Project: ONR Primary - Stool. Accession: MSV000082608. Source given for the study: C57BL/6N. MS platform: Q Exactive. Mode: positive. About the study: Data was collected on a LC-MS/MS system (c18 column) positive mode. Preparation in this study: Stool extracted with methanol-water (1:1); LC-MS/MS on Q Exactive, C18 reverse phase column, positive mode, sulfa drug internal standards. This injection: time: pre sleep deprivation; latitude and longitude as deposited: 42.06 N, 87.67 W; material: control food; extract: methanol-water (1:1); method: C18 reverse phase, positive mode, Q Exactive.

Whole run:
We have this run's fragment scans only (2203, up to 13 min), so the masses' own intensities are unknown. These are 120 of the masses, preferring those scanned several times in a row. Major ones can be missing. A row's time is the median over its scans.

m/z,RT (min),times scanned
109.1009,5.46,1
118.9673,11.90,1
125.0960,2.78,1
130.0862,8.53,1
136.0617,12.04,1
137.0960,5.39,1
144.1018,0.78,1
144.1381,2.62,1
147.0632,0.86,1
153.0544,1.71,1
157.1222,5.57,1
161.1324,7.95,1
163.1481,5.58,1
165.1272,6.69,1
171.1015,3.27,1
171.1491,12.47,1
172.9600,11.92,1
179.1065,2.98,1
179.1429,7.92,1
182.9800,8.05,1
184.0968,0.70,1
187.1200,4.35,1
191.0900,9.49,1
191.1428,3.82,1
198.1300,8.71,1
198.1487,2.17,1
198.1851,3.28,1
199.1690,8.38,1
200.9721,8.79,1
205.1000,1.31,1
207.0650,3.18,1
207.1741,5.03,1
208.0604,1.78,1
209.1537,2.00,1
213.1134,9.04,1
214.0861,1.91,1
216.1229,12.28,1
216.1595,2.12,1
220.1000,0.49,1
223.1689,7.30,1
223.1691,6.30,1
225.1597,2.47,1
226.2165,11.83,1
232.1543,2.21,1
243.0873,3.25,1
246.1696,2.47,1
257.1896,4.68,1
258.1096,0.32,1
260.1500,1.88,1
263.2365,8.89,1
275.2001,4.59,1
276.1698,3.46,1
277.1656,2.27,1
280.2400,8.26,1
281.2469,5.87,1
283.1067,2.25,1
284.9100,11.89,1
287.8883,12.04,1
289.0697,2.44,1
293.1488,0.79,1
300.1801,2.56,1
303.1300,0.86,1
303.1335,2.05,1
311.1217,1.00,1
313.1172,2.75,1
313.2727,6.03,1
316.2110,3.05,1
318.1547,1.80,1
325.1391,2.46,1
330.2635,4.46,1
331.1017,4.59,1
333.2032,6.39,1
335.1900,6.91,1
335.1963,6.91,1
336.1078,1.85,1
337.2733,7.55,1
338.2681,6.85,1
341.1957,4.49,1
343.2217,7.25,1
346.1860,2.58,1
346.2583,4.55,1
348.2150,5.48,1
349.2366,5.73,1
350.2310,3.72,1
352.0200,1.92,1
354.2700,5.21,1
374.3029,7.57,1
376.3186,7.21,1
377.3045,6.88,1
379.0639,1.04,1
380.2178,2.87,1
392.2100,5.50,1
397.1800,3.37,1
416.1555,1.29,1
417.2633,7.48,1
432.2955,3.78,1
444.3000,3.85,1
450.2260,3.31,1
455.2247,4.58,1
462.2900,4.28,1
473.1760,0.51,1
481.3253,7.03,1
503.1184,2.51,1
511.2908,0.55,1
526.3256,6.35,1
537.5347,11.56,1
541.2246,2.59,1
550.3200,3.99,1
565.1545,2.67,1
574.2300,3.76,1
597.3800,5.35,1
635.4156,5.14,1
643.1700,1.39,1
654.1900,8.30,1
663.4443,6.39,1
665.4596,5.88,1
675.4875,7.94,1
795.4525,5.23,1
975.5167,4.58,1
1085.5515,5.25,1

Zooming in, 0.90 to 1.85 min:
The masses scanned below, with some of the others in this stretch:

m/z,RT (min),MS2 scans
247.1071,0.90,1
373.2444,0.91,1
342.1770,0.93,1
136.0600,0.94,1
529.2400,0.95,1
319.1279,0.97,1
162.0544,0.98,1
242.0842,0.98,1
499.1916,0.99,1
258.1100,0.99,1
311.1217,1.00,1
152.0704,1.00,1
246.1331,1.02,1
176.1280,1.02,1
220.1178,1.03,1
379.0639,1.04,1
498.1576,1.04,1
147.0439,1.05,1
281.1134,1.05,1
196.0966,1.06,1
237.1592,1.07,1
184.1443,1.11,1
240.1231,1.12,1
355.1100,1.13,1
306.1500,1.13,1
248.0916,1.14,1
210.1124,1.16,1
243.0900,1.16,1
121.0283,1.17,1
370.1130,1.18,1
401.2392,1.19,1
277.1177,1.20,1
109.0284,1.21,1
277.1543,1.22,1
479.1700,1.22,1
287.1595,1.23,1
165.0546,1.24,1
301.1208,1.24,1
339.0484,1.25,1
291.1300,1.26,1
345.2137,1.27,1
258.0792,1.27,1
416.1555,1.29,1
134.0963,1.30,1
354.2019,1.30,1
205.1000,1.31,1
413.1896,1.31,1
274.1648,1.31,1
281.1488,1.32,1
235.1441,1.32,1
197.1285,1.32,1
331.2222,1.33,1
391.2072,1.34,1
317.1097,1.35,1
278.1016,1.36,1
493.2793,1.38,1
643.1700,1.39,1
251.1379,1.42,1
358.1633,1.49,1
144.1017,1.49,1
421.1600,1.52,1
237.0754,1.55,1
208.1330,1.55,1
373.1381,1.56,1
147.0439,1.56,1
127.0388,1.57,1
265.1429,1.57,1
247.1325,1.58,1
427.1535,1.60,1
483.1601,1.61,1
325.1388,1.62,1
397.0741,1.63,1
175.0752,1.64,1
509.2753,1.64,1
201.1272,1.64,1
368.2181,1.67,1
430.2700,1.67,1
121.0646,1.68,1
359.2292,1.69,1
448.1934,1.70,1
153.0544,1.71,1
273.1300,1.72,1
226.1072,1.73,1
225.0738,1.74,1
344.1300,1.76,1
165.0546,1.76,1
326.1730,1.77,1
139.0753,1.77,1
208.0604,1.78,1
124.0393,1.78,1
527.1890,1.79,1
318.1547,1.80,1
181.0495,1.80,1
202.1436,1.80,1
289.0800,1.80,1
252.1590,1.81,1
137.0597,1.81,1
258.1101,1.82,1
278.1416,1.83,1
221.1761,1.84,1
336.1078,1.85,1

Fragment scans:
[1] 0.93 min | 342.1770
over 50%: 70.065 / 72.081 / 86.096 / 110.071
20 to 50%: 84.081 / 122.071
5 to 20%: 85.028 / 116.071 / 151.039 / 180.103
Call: By mass alone: 122.071 C6H8N3+, 116.071 C5H10NO2+, 110.071 C5H8N3+, 86.096 C5H12N+, 85.028 C4H5O2+, 84.081 C5H10N+, 72.081 C4H10N+, 70.065 C4H8N+. Possible markers: 110.071 (histidine immonium), 86.096 (leucine or isoleucine immonium), 84.081 (lysine or pipecolate immonium). Formula candidates: C14H24N5O5+ 0.31.

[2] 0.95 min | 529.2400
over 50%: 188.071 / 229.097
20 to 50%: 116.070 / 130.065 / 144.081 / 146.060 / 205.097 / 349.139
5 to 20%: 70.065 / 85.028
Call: By mass alone: 144.081 C10H10N+, 130.065 C9H8N+, 116.070 C5H10NO2+, 85.028 C4H5O2+, 70.065 C4H8N+. Possible markers: 130.065 (indole methylene).

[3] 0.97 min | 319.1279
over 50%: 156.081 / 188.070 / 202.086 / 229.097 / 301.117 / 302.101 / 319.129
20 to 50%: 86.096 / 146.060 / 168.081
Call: Composition C16H19N2O5+; not identified further. Estimated probability 0.99.
Peaks:
86.096: C5H12N+
146.060: C9H8NO+
156.081: C11H10N+
168.081: C12H10N+
188.070: C11H10NO2+
202.086: C12H12NO2+
229.097: C13H13N2O2+ (loss of C3H6O3)
301.117: C16H17N2O4+ (loss of H2O)
302.101: C16H16NO5+ (loss of NH3)
319.129: C16H19N2O5+ (precursor)

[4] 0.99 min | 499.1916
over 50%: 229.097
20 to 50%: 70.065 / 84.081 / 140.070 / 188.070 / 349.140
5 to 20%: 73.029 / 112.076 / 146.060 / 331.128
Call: Formula candidates: C22H31N2O11+ 0.59. If right, neutral C22H30N2O11, [M+H]+. Assuming C22H31N2O11+: assigned ions: 349.140 C17H21N2O6+, 331.128 C17H19N2O5+, 229.097 C13H13N2O2+, 188.070 C11H10NO2+, 146.060 C9H8NO+, 140.070 C7H10NO2+, 112.076 C6H10NO+, 84.081 C5H10N+, 73.029 C3H5O2+, 70.065 C4H8N+.

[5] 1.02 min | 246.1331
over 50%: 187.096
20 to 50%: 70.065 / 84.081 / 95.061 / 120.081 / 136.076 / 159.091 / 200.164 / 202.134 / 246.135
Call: Tentative composition C11H20NO5+. Estimated probability 0.53.
Peaks:
70.065: C4H8N+
84.081: C5H10N+
120.081: C8H10N+
136.076: C8H10NO+
187.096: C9H15O4+ (loss of C2H5NO)
246.135: C11H20NO5+ (precursor)

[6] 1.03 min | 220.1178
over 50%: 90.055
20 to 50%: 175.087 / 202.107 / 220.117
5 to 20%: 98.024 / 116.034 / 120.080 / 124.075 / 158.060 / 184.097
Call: Likely pantothenic acid, CC(C)(CO)C(O)C(=O)NCCC(=O)O (C9H17NO5, [M+H]+). Estimated probability 0.86.
Ranked candidates for C9H17NO5 [M+H]+:
pantothenic acid, CC(C)(CO)C(O)C(=O)NCCC(=O)O 0.86
not listed 0.14
Peaks:
90.055: C3H8NO2+
98.024: C4H4NO2+
116.034: C4H6NO3+ (*C(=O)NCCC(=O)O)
120.080: C8H10N+
124.075: C7H10NO+
184.097: C9H14NO3+ (loss of 2 H2O)
202.107: C9H16NO4+ (loss of H2O)
220.117: C9H18NO5+ (precursor)

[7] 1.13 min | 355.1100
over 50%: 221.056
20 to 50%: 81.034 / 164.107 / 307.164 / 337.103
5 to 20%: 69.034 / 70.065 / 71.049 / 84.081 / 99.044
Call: By mass alone: 164.107 C10H14NO+, 99.044 C5H7O2+, 84.081 C5H10N+, 81.034 C5H5O+, 71.049 C4H7O+, 70.065 C4H8N+, 69.034 C4H5O+.

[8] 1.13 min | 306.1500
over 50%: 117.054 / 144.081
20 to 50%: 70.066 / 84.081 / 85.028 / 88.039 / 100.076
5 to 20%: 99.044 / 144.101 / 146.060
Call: By mass alone: 144.081 C10H10N+, 117.054 C5H9O3+, 100.076 C5H10NO+, 99.044 C5H7O2+, 88.039 C3H6NO2+, 85.028 C4H5O2+, 84.081 C5H10N+, 70.066 C4H8N+. Possible markers: 84.081 (lysine or pipecolate immonium), 70.066 (proline immonium).

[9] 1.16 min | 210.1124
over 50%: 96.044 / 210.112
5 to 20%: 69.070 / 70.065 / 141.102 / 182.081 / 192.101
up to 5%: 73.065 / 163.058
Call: Tentative composition C11H16NO3+. Estimated probability 0.58.
Ranked candidates for C11H15NO3 [M+H]+:
6-(4-oxo-1-pyridinyl)hexanoic acid, O=C(O)CCCCCn1ccc(=O)cc1 0.11
6-pyridin-3-yloxyhexanoic acid, O=C(O)CCCCCOc1cccnc1 0.05
not listed 0.84
Peaks:
69.070: C5H9+
70.065: C4H8N+
73.065: C4H9O+
96.044: C5H6NO+
182.081: C9H12NO3+ (loss of C2H4)
192.101: C11H14NO2+ (loss of H2O)
210.112: C11H16NO3+ (precursor)

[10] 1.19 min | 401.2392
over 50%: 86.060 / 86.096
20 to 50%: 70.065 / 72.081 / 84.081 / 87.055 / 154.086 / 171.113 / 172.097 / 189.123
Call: Formula candidates: C18H33N4O6+ 0.54. If right, neutral C18H32N4O6, [M+H]+. Assuming C18H33N4O6+: fragments: 189.123 C8H17N2O3+, 172.097 C8H14NO3+, 171.113 C8H15N2O2+, 154.086 C8H12NO2+, 87.055 C3H7N2O+, 86.096 C5H12N+, 86.060 C4H8NO+, 84.081 C5H10N+, 72.081 C4H10N+, 70.065 C4H8N+.

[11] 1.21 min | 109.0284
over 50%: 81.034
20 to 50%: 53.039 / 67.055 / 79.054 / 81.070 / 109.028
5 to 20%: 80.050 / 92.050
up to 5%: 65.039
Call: Composition C6H5O2+; not identified further. Estimated probability 1.00.
Ranked candidates:
5-Hydroxymethyl-2-furancarboxaldehyde, O=Cc1ccc(CO)o1 as [M+H-H2O]+ 0.42
1,4-benzoquinone, O=C1C=CC(=O)C=C1 as [M+H]+ 0.04
not listed 0.54
Peaks:
53.039: C4H5+ (loss of C2O2)
65.039: C5H5+ (loss of CO2)
81.034: C5H5O+ (loss of CO)
109.028: C6H5O2+ (precursor)

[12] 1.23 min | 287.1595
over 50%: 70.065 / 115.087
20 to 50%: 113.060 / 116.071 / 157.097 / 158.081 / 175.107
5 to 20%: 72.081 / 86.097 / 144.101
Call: Likely formula C13H22N2O5 ([M+H]+, ion C13H23N2O5+). Estimated probability 0.76. Class: Carboxylic acids and derivatives.
Ranked candidates for C13H22N2O5 [M+H]+:
CC(=O)NC(CCCNC(=O)C=C(C)CCO)C(=O)O (in silico) 0.10
not listed 0.90
Peaks:
70.065: C4H8N+
72.081: C4H10N+
86.097: C5H12N+
113.060: C6H9O2+
115.087: C5H11N2O+
116.071: C5H10NO2+
144.101: C7H14NO2+
157.097: C7H13N2O2+
158.081: C7H12NO3+
175.107: C7H15N2O3+

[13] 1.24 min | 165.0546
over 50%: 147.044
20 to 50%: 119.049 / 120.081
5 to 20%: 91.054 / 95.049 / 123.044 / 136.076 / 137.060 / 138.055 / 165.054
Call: The ion is best explained as C9H9O3+.
Peaks:
91.054: C7H7+ (loss of C2H2O3)
95.049: C6H7O+ (loss of C3H2O2)
119.049: C8H7O+ (loss of CH2O2)
123.044: C7H7O2+ (loss of C2H2O)
137.060: C8H9O2+ (loss of CO)
147.044: C9H7O2+ (loss of H2O)
165.054: C9H9O3+ (precursor)

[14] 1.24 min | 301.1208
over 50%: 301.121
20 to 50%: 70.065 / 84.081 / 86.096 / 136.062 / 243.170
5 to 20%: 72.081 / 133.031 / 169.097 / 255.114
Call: Formula candidates: C13H21N2O4S+ 0.73. If right, neutral C13H20N2O4S, [M+H]+. Assuming C13H21N2O4S+: assigned ions: 169.097 C8H13N2O2+, 133.031 C5H9O2S+, 86.096 C5H12N+, 84.081 C5H10N+, 72.081 C4H10N+, 70.065 C4H8N+.

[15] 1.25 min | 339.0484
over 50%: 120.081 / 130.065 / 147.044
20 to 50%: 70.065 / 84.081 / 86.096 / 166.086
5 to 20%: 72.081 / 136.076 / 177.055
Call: By mass alone: 136.076 C8H10NO+, 130.065 C9H8N+, 120.081 C8H10N+, 86.096 C5H12N+, 84.081 C5H10N+, 72.081 C4H10N+, 70.065 C4H8N+. Possible markers: 130.065 (indole methylene), 120.081 (phenylalanine immonium), 86.096 (leucine or isoleucine immonium). Formula candidates: C13H12ClN4O5+ 0.23.

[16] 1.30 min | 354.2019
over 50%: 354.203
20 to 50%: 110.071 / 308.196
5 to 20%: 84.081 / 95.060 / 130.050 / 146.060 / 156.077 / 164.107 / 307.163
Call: Likely formula C17H27N3O5 ([M+H]+, ion C17H28N3O5+). Estimated probability 0.83.
Ranked candidates for C17H27N3O5 [M+H]+:
O=C(O)CCCCCCCCCC(=O)NC(Cc1cnc[nH]1)C(=O)O (in silico) 0.22
not listed 0.78
Peaks:
84.081: C5H10N+
95.060: C5H7N2+
110.071: C5H8N3+
130.050: C5H8NO3+
146.060: C9H8NO+
156.077: C6H10N3O2+
164.107: C10H14NO+
308.196: C16H26N3O3+ (loss of CH2O2)
354.203: C17H28N3O5+ (precursor)

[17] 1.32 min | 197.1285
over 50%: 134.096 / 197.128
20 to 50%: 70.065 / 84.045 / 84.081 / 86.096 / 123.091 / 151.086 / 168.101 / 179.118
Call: Composition C10H17N2O2+; not identified further. Estimated probability 0.98.
Peaks:
70.065: C4H8N+
84.045: C4H6NO+
84.081: C5H10N+
86.096: C5H12N+
123.091: C7H11N2+ (loss of C3H6O2)
134.096: C9H12N+ (loss of CH5NO2)
151.086: C8H11N2O+ (loss of C2H6O)
168.101: C9H14NO2+ (loss of CH3N)
179.118: C10H15N2O+ (loss of H2O)
197.128: C10H17N2O2+ (precursor)

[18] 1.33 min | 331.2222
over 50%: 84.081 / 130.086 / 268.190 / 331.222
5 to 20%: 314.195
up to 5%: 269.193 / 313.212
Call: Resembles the [M+H]+ spectrum of Lys-C8:0 (CCCCCCCC(=O)NC(CCCCN)C(=O)O, m/z 273.2173); the precursor differs by +C2H2O2. 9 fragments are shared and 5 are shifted. So [M+H]+ of C16H30N2O5. The scaffold is a hypothesis.
Peaks:
84.081: C5H10N+
130.086: C6H12NO2+
268.190: C15H26NO3+ (loss of CH5NO2)
313.212: C16H29N2O4+ (loss of H2O)
314.195: C16H28NO5+ (loss of NH3)
331.222: C16H31N2O5+ (precursor)

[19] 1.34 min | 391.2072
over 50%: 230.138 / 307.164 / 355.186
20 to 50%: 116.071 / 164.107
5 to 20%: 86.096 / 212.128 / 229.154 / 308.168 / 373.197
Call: Likely formula C17H30N2O8 ([M+H]+, ion C17H31N2O8+). Estimated probability 0.98. Class: Carboxylic acids and derivatives.
Ranked candidates for C17H30N2O8 [M+H]+:
CC(C)CC(NCC(=O)C(O)C(O)C(O)CO)C(=O)N1CCCC1C(=O)O (in silico) 0.15
not listed 0.85
Peaks:
86.096: C5H12N+
116.071: C5H10NO2+
164.107: C10H14NO+
212.128: C11H18NO3+
229.154: C11H21N2O3+
230.138: C11H20NO4+
307.164: C16H23N2O4+
355.186: C17H27N2O6+ (loss of 2 H2O)
373.197: C17H29N2O7+ (loss of H2O)

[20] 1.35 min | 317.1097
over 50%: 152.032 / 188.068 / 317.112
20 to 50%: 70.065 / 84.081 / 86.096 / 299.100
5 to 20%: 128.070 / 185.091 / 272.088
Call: [M+Na]+ of C14H18N2O5; best candidate, uncertain: Glutamylphenylalanine, NC(CCC(=O)NC(Cc1ccccc1)C(=O)O)C(=O)O. Estimated probability 0.62. Class: Carboxylic acids and derivatives.
Ranked candidates for C14H18N2O5 [M+Na]+:
Glutamylphenylalanine, NC(CCC(=O)NC(Cc1ccccc1)C(=O)O)C(=O)O 0.62
not listed 0.38
Peaks:
70.065: C4H8N+
84.081: C5H10N+
86.096: C5H12N+
128.070: C6H10NO2+
152.032: C5H7NNaO3+
185.091: C8H13N2O3+
188.068: C9H11NNaO2+
272.088: C13H15NNaO4+ (loss of CH3NO)
299.100: C14H16N2NaO4+ (loss of H2O)
317.112: C14H18N2NaO5+ (precursor)

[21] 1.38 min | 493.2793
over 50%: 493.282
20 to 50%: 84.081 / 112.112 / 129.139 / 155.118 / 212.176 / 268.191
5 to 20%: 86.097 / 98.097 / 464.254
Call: [M+H]+ of C28H36N4O4; a weak lead is O=C1C2c3cc(ccc3OC2c2ccc(O)cc2)C2CC(O)=NCCCN1CCCCNCCCN2 or something close to it. Estimated probability 0.52. Class: 2-arylbenzofuran flavonoids.
Ranked candidates for C28H36N4O4 [M+H]+:
O=C1C2c3cc(ccc3OC2c2ccc(O)cc2)C2CC(O)=NCCCN1CCCCNCCCN2 0.32
O=C1CC2NCCCNCCCCN(CCCN1)C(=O)C1c3c(cccc32)OC1c1ccc(O)cc1 0.12
O=C1CC2NCCCNCCCCN(CCCN1)C(=O)C=Cc1ccc(O)c(c1)Oc1ccc2cc1 0.09
O=C1CC2NCCCCNCCCN(CCCN1)C(=O)C1c3cc2ccc3OC1c1ccc(O)cc1 0.06
not listed 0.41
Peaks:
84.081: C5H10N+
86.097: C5H12N+
98.097: C6H12N+
112.112: C7H14N+
129.139: C7H17N2+
155.118: C8H15N2O+
212.176: C11H22N3O+
268.191: C15H26NO3+
464.254: C27H34N3O4+ (loss of CH3N)
493.282: C28H37N4O4+ (precursor)

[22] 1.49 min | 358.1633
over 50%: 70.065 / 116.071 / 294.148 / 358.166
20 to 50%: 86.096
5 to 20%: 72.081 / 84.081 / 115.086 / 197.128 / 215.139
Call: Losses from the precursor: CH2O2 + H2O to 294.148. By mass alone: 116.071 C5H10NO2+, 115.086 C5H11N2O+, 86.096 C5H12N+, 84.081 C5H10N+, 72.081 C4H10N+, 70.065 C4H8N+. Possible markers: 86.096 (leucine or isoleucine immonium), 84.081 (lysine or pipecolate immonium), 70.065 (proline immonium).

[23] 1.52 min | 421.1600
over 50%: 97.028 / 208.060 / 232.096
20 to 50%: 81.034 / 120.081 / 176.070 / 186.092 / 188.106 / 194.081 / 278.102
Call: Tentative composition C20H25N2O8+. Estimated probability 0.70.
Peaks:
81.034: C5H5O+
97.028: C5H5O2+
120.081: C8H10N+
176.070: C10H10NO2+
186.092: C12H12NO+
188.106: C12H14NO+
194.081: C10H12NO3+
208.060: C10H10NO4+
232.096: C13H14NO3+
278.102: C14H16NO5+

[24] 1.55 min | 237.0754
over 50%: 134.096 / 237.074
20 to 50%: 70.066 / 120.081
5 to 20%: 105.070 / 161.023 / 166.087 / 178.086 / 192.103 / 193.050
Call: By mass alone: 105.070 C8H9+, 70.066 C4H8N+. Possible markers: 70.066 (proline immonium).

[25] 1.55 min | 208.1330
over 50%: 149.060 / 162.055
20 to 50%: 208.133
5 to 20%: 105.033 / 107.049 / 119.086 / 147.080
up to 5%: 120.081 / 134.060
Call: Composition C12H18NO2+; not identified further. Estimated probability 0.98.
Peaks:
105.033: C7H5O+
107.049: C7H7O+
119.086: C9H11+ (loss of C3H7NO2)
120.081: C8H10N+ (loss of C4H8O2)
134.060: C8H8NO+ (loss of C4H10O)
147.080: C10H11O+ (loss of C2H7NO)
149.060: C9H9O2+ (loss of C3H9N)
208.133: C12H18NO2+ (precursor)

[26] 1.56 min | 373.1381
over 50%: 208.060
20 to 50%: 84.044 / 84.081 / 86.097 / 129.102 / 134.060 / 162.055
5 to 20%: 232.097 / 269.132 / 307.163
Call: By mass alone: 129.102 C6H13N2O+, 86.097 C5H12N+, 84.081 C5H10N+, 84.044 C4H6NO+. Possible markers: 86.097 (leucine or isoleucine immonium), 84.081 (lysine or pipecolate immonium), 84.044 (glutamate or glutamine fragment).

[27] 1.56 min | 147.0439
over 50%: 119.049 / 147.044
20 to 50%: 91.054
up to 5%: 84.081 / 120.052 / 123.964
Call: Composition C9H7O2+; not identified further. Estimated probability 1.00.
Peaks:
91.054: C7H7+ (loss of C2O2)
119.049: C8H7O+ (loss of CO)
147.044: C9H7O2+ (precursor)

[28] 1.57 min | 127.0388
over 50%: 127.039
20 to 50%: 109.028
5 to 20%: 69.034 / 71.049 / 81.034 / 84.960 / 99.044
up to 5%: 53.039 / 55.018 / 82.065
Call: Composition C6H7O3+; not identified further. Estimated probability 1.00.
Peaks:
53.039: C4H5+ (loss of C2H2O3)
55.018: C3H3O+ (loss of C3H4O2)
69.034: C4H5O+ (loss of C2H2O2)
71.049: C4H7O+ (loss of C2O2)
81.034: C5H5O+ (loss of CH2O2)
99.044: C5H7O2+ (loss of CO)
109.028: C6H5O2+ (loss of H2O)
127.039: C6H7O3+ (precursor)

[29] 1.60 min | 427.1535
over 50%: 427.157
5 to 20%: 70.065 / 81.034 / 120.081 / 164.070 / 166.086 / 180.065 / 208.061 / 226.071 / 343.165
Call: By mass alone: 120.081 C8H10N+, 81.034 C5H5O+, 70.065 C4H8N+. Possible markers: 120.081 (phenylalanine immonium), 70.065 (proline immonium). Formula candidates: C19H27N2O7S+ 0.14.

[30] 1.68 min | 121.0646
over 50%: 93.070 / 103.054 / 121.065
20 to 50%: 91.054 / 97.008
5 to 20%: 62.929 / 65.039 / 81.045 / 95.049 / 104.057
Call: Composition C8H9O+; not identified further. Estimated probability 1.00.
Peaks:
65.039: C5H5+ (loss of C3H4O)
91.054: C7H7+ (loss of CH2O)
93.070: C7H9+ (loss of CO)
95.049: C6H7O+ (loss of C2H2)
103.054: C8H7+ (loss of H2O)
121.065: C8H9O+ (precursor)

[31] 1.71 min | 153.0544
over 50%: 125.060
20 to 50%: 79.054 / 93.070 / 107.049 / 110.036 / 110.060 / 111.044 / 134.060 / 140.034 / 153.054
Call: [M+H]+ of C8H8O3; a weak lead is Vanillin, COc1cc(C=O)ccc1O or something close to it. Estimated probability 0.52.
Peaks:
79.054: C6H7+ (loss of C2H2O3)
107.049: C7H7O+ (loss of CH2O2)
110.036: C6H6O2+•
111.044: C6H7O2+ (loss of C2H2O)
125.060: C7H9O2+ (loss of CO)
153.054: C8H9O3+ (precursor)

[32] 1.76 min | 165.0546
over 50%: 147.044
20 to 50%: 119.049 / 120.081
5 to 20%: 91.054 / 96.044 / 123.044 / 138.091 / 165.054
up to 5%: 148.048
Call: Losses from the precursor: H2O to 147.044, CH2O2 to 119.049. Formula candidates: C9H9O3+ 0.96. If right, neutral C9H8O3, [M+H]+. Assuming C9H9O3+: fragments: 147.044 C9H7O2+, 123.044 C7H7O2+, 119.049 C8H7O+, 91.054 C7H7+. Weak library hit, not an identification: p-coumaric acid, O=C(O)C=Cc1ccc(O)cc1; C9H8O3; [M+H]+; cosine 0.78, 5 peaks.

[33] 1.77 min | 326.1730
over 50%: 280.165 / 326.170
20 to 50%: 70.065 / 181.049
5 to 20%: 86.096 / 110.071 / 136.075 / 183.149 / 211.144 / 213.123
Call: Tentative composition C15H24N3O5+. Estimated probability 0.73.
Peaks:
70.065: C4H8N+
86.096: C5H12N+
110.071: C5H8N3+
136.075: C8H10NO+
181.049: C9H9O4+
183.149: C10H19N2O+
211.144: C11H19N2O2+
213.123: C10H17N2O3+
280.165: C14H22N3O3+ (loss of CH2O2)
326.170: C15H24N3O5+ (precursor)

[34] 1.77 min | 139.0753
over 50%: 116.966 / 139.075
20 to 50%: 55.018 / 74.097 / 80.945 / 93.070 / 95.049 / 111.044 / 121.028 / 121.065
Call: Composition C8H11O2+; not identified further.

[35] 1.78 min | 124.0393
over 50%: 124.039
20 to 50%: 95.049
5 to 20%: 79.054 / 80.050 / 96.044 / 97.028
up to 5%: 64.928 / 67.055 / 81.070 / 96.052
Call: Composition C6H6NO2+; not identified further.

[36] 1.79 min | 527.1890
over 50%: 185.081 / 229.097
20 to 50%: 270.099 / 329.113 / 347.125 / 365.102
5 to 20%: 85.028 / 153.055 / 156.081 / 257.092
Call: Losses from the precursor: C6H12O6 to 347.125. By mass alone: 156.081 C11H10N+, 153.055 C8H9O3+, 85.028 C4H5O2+.

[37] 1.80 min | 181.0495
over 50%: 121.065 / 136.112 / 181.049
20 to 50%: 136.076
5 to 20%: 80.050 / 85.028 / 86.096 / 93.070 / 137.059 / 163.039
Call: Losses from the precursor: H2O to 163.039, CO2 to 137.059. By mass alone: 121.065 C8H9O+, 93.070 C7H9+, 85.028 C4H5O2+.

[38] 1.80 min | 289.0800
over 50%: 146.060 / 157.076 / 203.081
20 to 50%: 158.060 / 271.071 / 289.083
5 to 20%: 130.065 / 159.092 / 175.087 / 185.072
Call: Tentative composition C14H13N2O5+. Estimated probability 0.69.
Peaks:
130.065: C9H8N+
146.060: C9H8NO+
157.076: C10H9N2+
158.060: C10H8NO+
159.092: C10H11N2+
175.087: C10H11N2O+
185.072: C11H9N2O+
203.081: C11H11N2O2+ (loss of C3H2O3)
271.071: C14H11N2O4+ (loss of H2O)
289.083: C14H13N2O5+ (precursor)

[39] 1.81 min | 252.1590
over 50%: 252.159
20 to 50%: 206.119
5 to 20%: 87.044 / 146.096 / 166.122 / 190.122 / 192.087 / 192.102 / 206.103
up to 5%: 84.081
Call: Likely formula C14H21NO3 ([M+H]+, ion C14H22NO3+). Estimated probability 0.75.
Peaks:
84.081: C5H10N+
87.044: C4H7O2+
146.096: C10H12N+
166.122: C10H16NO+ (loss of C4H6O2)
190.122: C12H16NO+ (loss of C2H6O2)
192.102: C11H14NO2+ (loss of C3H8O)
252.159: C14H22NO3+ (precursor)

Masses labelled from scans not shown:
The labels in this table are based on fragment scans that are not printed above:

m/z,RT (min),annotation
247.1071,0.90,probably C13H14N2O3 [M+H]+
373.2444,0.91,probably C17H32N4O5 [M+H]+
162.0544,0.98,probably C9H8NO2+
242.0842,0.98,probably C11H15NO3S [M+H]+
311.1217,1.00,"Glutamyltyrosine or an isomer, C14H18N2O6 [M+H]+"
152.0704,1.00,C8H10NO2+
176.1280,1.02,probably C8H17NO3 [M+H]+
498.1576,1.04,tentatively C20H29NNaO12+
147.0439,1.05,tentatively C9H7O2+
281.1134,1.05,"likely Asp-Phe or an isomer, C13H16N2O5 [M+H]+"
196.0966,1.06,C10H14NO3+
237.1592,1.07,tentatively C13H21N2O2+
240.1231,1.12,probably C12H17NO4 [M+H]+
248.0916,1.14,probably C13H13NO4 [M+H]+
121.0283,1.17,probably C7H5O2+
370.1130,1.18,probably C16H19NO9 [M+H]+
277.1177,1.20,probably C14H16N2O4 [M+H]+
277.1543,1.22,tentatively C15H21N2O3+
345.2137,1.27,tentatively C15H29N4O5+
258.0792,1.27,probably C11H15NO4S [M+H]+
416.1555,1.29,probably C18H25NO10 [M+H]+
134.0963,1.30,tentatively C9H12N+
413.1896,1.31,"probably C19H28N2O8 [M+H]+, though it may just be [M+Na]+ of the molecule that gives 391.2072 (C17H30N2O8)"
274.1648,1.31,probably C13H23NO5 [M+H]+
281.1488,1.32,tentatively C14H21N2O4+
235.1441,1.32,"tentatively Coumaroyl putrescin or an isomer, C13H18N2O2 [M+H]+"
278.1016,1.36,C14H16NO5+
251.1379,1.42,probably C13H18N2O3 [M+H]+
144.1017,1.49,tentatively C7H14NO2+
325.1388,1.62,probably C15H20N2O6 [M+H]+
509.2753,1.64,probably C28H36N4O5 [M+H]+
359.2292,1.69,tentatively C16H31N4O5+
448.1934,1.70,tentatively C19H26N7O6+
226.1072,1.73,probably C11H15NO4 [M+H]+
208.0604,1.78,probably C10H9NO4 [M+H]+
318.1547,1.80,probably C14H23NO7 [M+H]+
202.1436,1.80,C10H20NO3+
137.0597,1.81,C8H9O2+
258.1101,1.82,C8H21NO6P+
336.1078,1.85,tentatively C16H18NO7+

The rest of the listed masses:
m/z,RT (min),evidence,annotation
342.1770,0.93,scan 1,unlabelled
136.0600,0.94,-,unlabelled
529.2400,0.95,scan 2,unlabelled
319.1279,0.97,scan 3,C16H19N2O5+
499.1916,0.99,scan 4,unlabelled
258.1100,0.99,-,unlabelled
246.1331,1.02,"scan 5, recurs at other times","tentatively C11H20NO5+ (perhaps background, or a peak's tail)"
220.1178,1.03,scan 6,"likely pantothenic acid, C9H17NO5 [M+H]+"
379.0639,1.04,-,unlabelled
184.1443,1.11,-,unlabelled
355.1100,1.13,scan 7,unlabelled
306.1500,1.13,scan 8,unlabelled
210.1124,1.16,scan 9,tentatively C11H16NO3+
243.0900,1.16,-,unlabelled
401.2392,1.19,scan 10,unlabelled
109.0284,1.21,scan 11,C6H5O2+
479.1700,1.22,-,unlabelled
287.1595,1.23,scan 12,probably C13H22N2O5 [M+H]+
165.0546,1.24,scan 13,C9H9O3+
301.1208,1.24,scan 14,unlabelled
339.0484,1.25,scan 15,unlabelled
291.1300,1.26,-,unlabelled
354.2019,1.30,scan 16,probably C17H27N3O5 [M+H]+
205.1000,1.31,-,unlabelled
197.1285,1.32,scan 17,C10H17N2O2+
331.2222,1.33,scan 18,probably C16H30N2O5 [M+H]+
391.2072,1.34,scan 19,probably C17H30N2O8 [M+H]+
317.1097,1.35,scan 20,"tentatively Glutamylphenylalanine, C14H18N2O5 [M+Na]+"
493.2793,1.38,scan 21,"tentatively O=C1C2c3cc(ccc3OC2c2ccc(O)cc2)C2CC(O)=NCCCN1CCCCNCCCN2 or an isomer, C28H36N4O4 [M+H]+"
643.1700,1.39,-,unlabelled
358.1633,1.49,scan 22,unlabelled
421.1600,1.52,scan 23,tentatively C20H25N2O8+
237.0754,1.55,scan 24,unlabelled
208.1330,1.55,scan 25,C12H18NO2+
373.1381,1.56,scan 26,unlabelled
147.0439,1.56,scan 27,C9H7O2+
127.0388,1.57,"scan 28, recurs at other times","C6H7O3+ (perhaps background, or a peak's tail)"
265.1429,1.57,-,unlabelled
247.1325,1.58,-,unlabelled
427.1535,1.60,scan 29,unlabelled
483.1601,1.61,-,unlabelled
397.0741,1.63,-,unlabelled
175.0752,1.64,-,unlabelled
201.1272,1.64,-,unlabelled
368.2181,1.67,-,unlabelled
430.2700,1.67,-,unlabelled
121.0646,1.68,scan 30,C8H9O+
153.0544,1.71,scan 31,"tentatively Vanillin or an isomer, C8H8O3 [M+H]+"
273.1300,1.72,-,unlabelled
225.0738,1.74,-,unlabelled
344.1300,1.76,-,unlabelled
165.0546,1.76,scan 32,unlabelled
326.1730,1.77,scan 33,tentatively C15H24N3O5+
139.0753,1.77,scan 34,probably C8H11O2+
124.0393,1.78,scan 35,probably C6H6NO2+
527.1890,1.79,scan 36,unlabelled
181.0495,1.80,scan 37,unlabelled
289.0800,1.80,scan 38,tentatively C14H13N2O5+
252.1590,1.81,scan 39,probably C14H21NO3 [M+H]+
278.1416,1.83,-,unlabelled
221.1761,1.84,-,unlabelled